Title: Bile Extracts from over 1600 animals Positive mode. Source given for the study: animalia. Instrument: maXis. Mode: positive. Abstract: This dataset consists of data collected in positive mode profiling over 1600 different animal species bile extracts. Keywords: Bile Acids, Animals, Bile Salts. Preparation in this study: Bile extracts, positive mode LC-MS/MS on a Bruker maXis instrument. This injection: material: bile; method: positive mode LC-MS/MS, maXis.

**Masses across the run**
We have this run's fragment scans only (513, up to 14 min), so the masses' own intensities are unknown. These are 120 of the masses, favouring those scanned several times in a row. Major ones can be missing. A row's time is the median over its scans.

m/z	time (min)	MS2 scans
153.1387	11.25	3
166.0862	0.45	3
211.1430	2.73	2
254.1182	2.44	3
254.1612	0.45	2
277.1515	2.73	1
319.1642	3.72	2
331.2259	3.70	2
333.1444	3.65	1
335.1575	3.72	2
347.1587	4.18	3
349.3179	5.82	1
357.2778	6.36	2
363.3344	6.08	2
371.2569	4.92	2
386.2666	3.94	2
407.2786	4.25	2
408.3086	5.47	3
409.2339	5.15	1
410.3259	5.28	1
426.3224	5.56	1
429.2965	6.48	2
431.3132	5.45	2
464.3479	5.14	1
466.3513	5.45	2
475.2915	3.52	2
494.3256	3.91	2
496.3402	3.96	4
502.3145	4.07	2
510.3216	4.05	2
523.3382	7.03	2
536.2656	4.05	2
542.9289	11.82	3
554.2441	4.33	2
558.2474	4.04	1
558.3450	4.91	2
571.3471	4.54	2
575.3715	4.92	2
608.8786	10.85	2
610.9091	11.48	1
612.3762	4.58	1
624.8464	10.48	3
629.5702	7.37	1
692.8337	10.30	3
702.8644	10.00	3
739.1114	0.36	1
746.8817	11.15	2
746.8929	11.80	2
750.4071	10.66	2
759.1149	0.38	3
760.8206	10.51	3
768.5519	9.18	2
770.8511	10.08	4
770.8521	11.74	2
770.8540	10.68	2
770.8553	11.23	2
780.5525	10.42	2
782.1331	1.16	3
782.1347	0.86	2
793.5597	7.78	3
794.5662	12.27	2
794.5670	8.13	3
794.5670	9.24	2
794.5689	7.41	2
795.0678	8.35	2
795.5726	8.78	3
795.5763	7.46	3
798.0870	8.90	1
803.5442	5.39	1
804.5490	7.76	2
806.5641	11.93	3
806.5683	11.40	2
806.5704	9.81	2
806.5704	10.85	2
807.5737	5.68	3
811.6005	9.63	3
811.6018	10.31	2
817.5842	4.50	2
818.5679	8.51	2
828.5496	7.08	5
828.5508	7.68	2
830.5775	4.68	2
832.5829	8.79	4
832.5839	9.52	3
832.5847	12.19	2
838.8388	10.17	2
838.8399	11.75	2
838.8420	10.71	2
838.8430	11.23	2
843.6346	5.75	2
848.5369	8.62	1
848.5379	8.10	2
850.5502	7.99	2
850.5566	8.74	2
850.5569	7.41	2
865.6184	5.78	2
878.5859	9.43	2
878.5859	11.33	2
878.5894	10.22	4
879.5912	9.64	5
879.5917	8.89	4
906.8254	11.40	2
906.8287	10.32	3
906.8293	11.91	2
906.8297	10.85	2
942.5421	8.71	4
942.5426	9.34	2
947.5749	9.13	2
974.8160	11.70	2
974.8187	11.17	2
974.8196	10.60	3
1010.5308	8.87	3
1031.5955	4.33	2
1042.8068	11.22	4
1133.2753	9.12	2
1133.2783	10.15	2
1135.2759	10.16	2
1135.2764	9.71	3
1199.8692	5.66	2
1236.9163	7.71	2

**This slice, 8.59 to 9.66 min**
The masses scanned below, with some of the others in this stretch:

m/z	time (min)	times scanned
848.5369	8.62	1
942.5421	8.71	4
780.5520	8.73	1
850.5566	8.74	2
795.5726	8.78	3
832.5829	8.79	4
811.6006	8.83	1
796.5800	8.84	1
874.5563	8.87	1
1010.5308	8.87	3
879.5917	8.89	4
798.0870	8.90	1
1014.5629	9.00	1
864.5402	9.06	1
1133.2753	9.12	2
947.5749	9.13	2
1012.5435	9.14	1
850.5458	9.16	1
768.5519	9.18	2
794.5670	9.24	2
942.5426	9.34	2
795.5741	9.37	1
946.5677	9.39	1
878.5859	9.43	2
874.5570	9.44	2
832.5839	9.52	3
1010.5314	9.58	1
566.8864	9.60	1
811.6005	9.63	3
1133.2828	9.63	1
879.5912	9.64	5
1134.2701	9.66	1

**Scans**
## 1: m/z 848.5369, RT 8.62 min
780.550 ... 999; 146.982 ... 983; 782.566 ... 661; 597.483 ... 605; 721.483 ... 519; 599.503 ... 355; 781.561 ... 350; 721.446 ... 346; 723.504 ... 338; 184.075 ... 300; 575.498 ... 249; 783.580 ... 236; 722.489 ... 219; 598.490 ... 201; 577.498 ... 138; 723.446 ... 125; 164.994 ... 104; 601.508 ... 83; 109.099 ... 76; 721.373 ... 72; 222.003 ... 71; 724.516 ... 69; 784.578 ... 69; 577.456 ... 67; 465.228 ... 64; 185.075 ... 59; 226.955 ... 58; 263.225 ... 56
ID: Ion formula probably C45H80NNaO10P+. Another ion of the same compound would help confirm this. Estimated probability 0.68.
Fragment ions:
  146.982 = C2H5NaO4P+
  184.075 = C12H10NO+
  226.955 = C2H5NaO9P+

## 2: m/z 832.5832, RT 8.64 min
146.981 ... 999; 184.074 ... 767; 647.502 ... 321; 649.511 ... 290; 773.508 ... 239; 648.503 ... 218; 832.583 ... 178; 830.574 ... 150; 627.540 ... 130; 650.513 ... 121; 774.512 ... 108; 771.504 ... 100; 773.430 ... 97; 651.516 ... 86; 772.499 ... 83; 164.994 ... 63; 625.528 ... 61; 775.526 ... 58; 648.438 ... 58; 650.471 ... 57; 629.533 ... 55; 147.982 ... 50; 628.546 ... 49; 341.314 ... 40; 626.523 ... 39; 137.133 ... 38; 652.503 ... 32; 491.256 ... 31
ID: Ion formula probably C48H83NO8P+. Estimated probability 0.82. Class: Glycerophospholipids. A better scan would help confirm this.
Fragment ions:
  164.994 = C4H6O5P+
  648.438 = C37H63NO6P+
  773.508 = C45H74O8P+ (C3H9N lost)
  775.526 = C45H76O8P+ (C3H7N lost)
  832.583 = C48H83NO8P+ (precursor)

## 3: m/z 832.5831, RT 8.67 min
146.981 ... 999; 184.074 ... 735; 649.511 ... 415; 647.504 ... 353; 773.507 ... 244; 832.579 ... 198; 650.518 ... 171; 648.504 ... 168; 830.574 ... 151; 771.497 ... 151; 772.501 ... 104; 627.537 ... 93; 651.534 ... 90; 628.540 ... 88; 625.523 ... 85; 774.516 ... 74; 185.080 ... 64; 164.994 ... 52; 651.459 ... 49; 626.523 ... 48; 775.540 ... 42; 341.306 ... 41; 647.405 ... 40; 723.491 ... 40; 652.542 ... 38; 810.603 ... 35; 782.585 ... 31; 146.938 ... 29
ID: Ion formula probably C48H83NO8P+. Estimated probability 0.82. Class: Glycerophospholipids. A better scan would help confirm this.
Fragment ions:
  164.994 = C4H6O5P+
  341.306 = C21H41O3+
  625.523 = C41H69O4+
  626.523 = C37H73NO4P+
  627.537 = C41H71O4+
  647.405 = C37H60O7P+
  773.507 = C45H74O8P+ (C3H9N lost)

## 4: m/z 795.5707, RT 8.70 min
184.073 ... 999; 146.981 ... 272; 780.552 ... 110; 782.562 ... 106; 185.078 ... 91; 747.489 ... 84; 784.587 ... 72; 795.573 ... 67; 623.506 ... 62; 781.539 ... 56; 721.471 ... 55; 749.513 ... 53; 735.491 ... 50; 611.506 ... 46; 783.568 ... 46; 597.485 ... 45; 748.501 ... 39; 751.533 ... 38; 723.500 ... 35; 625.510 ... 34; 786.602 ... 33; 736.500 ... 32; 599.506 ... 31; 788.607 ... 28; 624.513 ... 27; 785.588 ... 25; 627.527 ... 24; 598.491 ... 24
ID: Ion formula probably C45H81NO8P+.

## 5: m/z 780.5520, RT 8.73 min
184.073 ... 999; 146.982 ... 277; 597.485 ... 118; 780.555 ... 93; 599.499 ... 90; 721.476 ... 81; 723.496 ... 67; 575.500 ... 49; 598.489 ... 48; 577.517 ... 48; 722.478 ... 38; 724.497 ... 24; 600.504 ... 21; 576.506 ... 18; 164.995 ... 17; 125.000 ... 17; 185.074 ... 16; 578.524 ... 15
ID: Ion formula probably C42H80NNaO8P+. Estimated probability 0.62. Class: Glycerophospholipids.
Fragment ions:
  146.982 = C2H5NaO4P+
  721.476 = C39H71NaO8P+ (C3H9N lost)
  723.496 = C39H73NaO8P+ (C3H7N lost)
  780.555 = C42H80NNaO8P+ (precursor)

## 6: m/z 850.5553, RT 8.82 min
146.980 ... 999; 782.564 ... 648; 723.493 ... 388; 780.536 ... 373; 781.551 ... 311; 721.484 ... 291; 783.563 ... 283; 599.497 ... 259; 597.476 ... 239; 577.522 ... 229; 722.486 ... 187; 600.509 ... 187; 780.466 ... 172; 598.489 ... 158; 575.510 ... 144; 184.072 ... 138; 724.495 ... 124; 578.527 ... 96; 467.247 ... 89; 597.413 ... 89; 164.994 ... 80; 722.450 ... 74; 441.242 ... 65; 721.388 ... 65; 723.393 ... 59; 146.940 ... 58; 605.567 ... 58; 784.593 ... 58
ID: Ion formula probably C45H82NNaO10P+. Another ion of the same compound would help confirm this. Estimated probability 0.57.
Fragment ions:
  146.980 = C2H5NaO4P+
  577.522 = C37H69O4+

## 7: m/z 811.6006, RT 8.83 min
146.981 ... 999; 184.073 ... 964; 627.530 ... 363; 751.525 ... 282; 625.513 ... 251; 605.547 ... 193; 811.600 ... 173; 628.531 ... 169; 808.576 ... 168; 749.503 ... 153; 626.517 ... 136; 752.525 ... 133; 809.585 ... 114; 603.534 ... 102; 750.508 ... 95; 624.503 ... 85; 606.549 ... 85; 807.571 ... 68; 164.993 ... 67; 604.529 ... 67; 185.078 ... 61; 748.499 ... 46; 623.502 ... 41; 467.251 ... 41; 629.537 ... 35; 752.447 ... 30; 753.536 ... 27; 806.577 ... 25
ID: Ion formula probably C46H85NO8P+. Estimated probability 0.90. Class: Glycerophospholipids. What was isolated is the M+1 isotope of that ion.

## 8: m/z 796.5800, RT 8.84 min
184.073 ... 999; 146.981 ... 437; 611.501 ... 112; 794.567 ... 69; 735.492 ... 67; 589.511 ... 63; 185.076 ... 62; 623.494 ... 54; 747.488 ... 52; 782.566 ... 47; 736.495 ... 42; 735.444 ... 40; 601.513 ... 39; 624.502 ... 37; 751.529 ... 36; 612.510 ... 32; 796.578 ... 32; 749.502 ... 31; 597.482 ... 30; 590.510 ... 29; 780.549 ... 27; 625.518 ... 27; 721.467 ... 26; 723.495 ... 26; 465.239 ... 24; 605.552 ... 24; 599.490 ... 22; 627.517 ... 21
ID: Ion formula probably C45H83NO8P+.
Fragment ions:
  184.073 = C5H15NO4P+
  623.494 = C34H72O7P+
  782.566 = C44H81NO8P+ (CH2 lost)
  796.578 = C45H83NO8P+ (precursor)

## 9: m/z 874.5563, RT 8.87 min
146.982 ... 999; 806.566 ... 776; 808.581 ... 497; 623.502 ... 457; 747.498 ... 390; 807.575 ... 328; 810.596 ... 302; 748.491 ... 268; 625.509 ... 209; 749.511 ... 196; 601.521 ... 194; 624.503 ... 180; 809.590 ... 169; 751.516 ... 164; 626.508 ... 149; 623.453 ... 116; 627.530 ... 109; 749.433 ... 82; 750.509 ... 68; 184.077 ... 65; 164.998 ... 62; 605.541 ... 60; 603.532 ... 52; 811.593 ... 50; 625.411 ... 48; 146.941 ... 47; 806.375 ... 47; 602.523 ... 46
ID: Ion formula probably C47H82NNaO10P+. Another ion of the same compound would help confirm this. Estimated probability 0.71.
Fragment ions:
  146.982 = C2H5NaO4P+
  184.077 = C12H10NO+

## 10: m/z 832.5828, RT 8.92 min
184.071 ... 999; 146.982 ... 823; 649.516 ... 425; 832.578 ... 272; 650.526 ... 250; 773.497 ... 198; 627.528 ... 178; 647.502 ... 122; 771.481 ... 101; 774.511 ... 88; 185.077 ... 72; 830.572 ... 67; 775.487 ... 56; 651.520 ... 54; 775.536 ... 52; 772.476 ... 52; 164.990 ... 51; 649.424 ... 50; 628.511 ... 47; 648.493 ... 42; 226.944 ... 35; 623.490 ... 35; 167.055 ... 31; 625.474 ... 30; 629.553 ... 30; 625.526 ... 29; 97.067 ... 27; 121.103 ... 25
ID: Ion formula probably C46H84NNaO8P+. Estimated probability 0.61. Class: Glycerophospholipids.
Fragment ions:
  146.982 = C2H5NaO4P+

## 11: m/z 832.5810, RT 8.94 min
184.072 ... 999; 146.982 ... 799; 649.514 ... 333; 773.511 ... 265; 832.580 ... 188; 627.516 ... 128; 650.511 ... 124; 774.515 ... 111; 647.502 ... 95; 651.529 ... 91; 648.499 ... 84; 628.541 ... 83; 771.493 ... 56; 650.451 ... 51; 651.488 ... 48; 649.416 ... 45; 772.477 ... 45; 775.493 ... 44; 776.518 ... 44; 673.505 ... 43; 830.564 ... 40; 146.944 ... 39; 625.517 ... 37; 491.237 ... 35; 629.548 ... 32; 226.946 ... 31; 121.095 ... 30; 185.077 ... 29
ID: Ion formula probably C46H84NNaO8P+. Estimated probability 0.61. Class: Glycerophospholipids.
Fragment ions:
  146.982 = C2H5NaO4P+
  773.511 = C43H75NaO8P+ (C3H9N lost)
  776.518 = C42H76NNaO8P+ (C4H8 lost)
  832.580 = C46H84NNaO8P+ (precursor)

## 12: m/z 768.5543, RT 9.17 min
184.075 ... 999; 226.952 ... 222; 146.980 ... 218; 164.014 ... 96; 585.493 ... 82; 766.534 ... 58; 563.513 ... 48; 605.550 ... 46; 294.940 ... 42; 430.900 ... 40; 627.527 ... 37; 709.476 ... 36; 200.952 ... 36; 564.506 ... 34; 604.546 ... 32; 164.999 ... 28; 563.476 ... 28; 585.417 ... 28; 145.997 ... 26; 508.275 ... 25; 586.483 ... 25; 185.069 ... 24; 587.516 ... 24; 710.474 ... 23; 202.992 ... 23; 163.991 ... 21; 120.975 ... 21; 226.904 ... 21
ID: Ion formula probably C43H79NO8P+.
Fragment ions:
  184.075 = C12H10NO+
  605.550 = C39H73O4+

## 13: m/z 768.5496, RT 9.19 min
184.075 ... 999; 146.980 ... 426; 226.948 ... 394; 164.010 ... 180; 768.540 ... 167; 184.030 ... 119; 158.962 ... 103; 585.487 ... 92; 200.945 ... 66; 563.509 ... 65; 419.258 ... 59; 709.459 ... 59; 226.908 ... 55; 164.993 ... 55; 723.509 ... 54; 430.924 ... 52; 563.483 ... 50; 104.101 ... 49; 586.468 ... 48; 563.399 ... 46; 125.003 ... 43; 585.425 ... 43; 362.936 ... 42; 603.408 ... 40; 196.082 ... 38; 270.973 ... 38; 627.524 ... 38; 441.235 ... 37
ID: Ion C43H79NO8P+, likely [M+H]+ of C43H78NO8P; structure open. Estimated probability 0.84.
Fragment ions:
  164.010 = C4H7NO4P+
  164.993 = C4H6O5P+
  184.075 = C12H10NO+
  585.425 = C33H62O6P+
  585.487 = C38H65O4+

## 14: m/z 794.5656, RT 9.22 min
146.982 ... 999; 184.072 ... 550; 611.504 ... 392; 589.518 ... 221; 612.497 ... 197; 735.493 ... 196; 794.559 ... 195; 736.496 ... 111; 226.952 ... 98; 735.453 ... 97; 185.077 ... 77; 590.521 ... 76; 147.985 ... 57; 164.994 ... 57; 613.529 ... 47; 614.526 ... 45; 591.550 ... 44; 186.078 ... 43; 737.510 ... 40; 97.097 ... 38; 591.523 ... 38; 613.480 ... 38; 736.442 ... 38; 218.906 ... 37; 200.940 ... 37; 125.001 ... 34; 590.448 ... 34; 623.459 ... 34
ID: Ion formula probably C45H81NO8P+. A better scan would help confirm this. Estimated probability 0.75.
Fragment ions:
  164.994 = C4H6O5P+
  184.072 = C5H15NO4P+
  589.518 = C38H69O4+
  735.493 = C42H72O8P+ (C3H9N lost)
  736.496 = C41H71NO8P+ (C4H10 lost)
  794.559 = C45H81NO8P+ (precursor)

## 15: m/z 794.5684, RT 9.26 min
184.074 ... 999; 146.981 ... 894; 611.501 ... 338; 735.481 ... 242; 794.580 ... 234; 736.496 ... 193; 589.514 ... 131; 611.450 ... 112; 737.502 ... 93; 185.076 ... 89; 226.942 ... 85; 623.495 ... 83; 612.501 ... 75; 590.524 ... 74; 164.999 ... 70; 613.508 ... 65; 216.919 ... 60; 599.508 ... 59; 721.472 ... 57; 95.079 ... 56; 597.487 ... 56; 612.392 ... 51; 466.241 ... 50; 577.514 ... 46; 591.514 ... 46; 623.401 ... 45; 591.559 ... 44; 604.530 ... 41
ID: Ion C45H81NO8P+, likely [M+H]+ of C45H80NO8P; structure open. Estimated probability 0.76.
Fragment ions:
  604.530 = C38H70NO4+
  623.401 = C35H60O7P+
  623.495 = C34H72O7P+
  721.472 = C41H70O8P+ (C4H11N lost)
  736.496 = C41H71NO8P+ (C4H10 lost)

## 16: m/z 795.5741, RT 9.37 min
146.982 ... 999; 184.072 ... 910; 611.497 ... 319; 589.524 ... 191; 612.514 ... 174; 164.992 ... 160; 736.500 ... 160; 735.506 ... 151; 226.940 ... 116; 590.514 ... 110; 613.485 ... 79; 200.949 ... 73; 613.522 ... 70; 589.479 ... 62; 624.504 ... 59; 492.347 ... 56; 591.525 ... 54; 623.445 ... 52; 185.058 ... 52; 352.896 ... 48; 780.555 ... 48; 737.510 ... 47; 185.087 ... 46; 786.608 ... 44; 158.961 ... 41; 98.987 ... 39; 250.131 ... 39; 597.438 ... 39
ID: Ion formula probably C45H81NO8P+. What was isolated is the M+1 isotope of that ion. Estimated probability 0.71.

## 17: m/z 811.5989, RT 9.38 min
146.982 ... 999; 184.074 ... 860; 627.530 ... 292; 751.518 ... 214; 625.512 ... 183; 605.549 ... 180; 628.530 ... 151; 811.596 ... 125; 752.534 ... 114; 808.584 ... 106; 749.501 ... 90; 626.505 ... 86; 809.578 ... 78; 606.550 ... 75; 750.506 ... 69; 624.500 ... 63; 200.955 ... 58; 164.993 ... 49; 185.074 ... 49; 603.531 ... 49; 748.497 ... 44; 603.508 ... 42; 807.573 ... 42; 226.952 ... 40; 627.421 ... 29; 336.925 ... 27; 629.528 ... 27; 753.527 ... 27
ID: Ion formula probably C46H85NO8P+. Estimated probability 0.89. Class: Glycerophospholipids. What was isolated is the M+1 isotope of that ion.

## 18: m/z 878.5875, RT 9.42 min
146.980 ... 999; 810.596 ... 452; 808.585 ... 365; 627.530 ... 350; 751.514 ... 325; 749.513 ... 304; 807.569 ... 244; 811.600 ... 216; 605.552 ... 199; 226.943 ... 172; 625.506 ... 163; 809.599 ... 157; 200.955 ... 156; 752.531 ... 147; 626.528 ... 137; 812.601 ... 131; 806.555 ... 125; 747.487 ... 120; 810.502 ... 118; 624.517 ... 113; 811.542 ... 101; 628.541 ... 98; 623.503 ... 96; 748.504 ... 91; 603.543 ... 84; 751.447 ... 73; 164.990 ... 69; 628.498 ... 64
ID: Ion formula probably C47H86NNaO10P+. Another ion of the same compound would help confirm this. Estimated probability 0.60.
Fragment ions:
  146.980 = C2H5NaO4P+
  200.955 = C4H3NaO6P+
  605.552 = C39H73O4+
  751.447 = C39H69NaO10P+

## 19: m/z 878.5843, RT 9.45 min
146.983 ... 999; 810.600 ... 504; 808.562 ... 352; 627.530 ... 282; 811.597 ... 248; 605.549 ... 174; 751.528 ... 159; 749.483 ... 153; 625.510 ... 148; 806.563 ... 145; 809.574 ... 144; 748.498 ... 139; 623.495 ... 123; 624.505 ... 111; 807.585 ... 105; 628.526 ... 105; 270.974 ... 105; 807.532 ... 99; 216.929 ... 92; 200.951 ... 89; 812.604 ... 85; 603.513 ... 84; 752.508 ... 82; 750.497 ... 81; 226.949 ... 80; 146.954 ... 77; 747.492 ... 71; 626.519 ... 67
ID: Ion formula probably C47H86NNaO10P+. Another ion of the same compound would help confirm this. Estimated probability 0.58.
Fragment ions:
  747.492 = C41H73NaO8P+
  750.497 = C40H74NNaO8P+

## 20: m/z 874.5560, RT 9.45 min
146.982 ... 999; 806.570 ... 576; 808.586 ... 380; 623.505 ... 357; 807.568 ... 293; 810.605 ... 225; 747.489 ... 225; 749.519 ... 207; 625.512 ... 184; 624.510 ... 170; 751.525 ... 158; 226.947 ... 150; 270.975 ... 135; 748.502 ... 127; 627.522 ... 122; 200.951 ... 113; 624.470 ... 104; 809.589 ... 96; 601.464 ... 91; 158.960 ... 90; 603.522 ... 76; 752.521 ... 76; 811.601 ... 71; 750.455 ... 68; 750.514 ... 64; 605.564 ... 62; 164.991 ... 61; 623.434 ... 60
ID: Ion formula probably C47H82NNaO10P+. Another ion of the same compound would help confirm this. Estimated probability 0.64.
Fragment ions:
  146.982 = C2H5NaO4P+
  164.991 = C2H7NaO5P+

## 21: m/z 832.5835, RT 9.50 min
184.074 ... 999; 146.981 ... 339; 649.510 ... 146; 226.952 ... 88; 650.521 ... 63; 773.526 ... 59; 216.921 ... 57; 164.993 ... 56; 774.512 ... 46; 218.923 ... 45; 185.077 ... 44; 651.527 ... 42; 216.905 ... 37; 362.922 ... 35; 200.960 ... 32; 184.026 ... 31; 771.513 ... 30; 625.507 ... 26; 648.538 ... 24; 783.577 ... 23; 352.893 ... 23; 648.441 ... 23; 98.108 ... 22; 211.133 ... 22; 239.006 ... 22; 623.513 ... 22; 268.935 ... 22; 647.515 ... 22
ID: Ion C48H83NO8P+, likely [M+H]+ of C48H82NO8P; structure open. Estimated probability 0.92.
Fragment ions:
  650.521 = C39H73NO4P+
  774.512 = C44H73NO8P+ (C4H10 lost)

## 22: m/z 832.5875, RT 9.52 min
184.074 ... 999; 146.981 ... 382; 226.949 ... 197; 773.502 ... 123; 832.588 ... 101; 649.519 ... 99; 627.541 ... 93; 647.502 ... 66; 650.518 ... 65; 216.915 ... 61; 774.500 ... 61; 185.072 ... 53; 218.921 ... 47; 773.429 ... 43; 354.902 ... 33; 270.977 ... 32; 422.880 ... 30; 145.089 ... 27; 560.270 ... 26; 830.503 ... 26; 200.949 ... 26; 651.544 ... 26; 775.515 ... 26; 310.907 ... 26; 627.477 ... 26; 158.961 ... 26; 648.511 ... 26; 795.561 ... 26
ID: Ion C48H83NO8P+, likely [M+H]+ of C48H82NO8P; structure open. A better scan would help confirm this. Estimated probability 0.85.
Fragment ions:
  774.500 = C44H73NO8P+ (C4H10 lost)
  832.588 = C48H83NO8P+ (precursor)

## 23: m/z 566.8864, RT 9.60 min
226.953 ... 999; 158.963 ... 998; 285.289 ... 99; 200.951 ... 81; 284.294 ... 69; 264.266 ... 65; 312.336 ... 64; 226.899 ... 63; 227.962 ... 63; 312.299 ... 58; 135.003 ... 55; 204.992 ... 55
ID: Likely salt cluster ion. Estimated probability 0.80.

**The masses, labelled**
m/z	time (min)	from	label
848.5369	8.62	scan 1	tentatively C45H80NNaO10P+
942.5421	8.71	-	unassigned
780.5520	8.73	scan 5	tentatively C42H80NNaO8P+
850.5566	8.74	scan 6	tentatively C45H82NNaO10P+
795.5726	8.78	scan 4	perhaps an isotope peak of C45H81NO8P+
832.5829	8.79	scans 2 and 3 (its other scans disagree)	tentatively C48H83NO8P+
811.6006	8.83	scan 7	perhaps an isotope peak of C46H85NO8P+
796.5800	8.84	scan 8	tentatively C45H83NO8P+
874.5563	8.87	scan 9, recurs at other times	tentatively C47H82NNaO10P+ (perhaps background, or a peak's tail)
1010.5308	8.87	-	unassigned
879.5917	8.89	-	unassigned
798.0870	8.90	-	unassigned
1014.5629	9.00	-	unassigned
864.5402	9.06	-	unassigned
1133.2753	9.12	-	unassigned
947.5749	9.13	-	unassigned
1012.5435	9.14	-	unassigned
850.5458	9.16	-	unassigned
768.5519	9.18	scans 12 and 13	probably C43H78NO8P [M+H]+
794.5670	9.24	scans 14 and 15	probably C45H80NO8P [M+H]+
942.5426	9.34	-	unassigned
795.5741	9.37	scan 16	perhaps an isotope peak of C45H81NO8P+
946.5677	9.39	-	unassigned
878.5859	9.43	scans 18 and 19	tentatively C47H86NNaO10P+
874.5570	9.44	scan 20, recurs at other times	tentatively C47H82NNaO10P+ (perhaps background, or a peak's tail)
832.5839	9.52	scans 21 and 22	probably C48H82NO8P [M+H]+
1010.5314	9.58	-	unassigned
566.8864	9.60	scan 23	probably a salt cluster ion
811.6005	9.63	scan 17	perhaps an isotope peak of C46H85NO8P+
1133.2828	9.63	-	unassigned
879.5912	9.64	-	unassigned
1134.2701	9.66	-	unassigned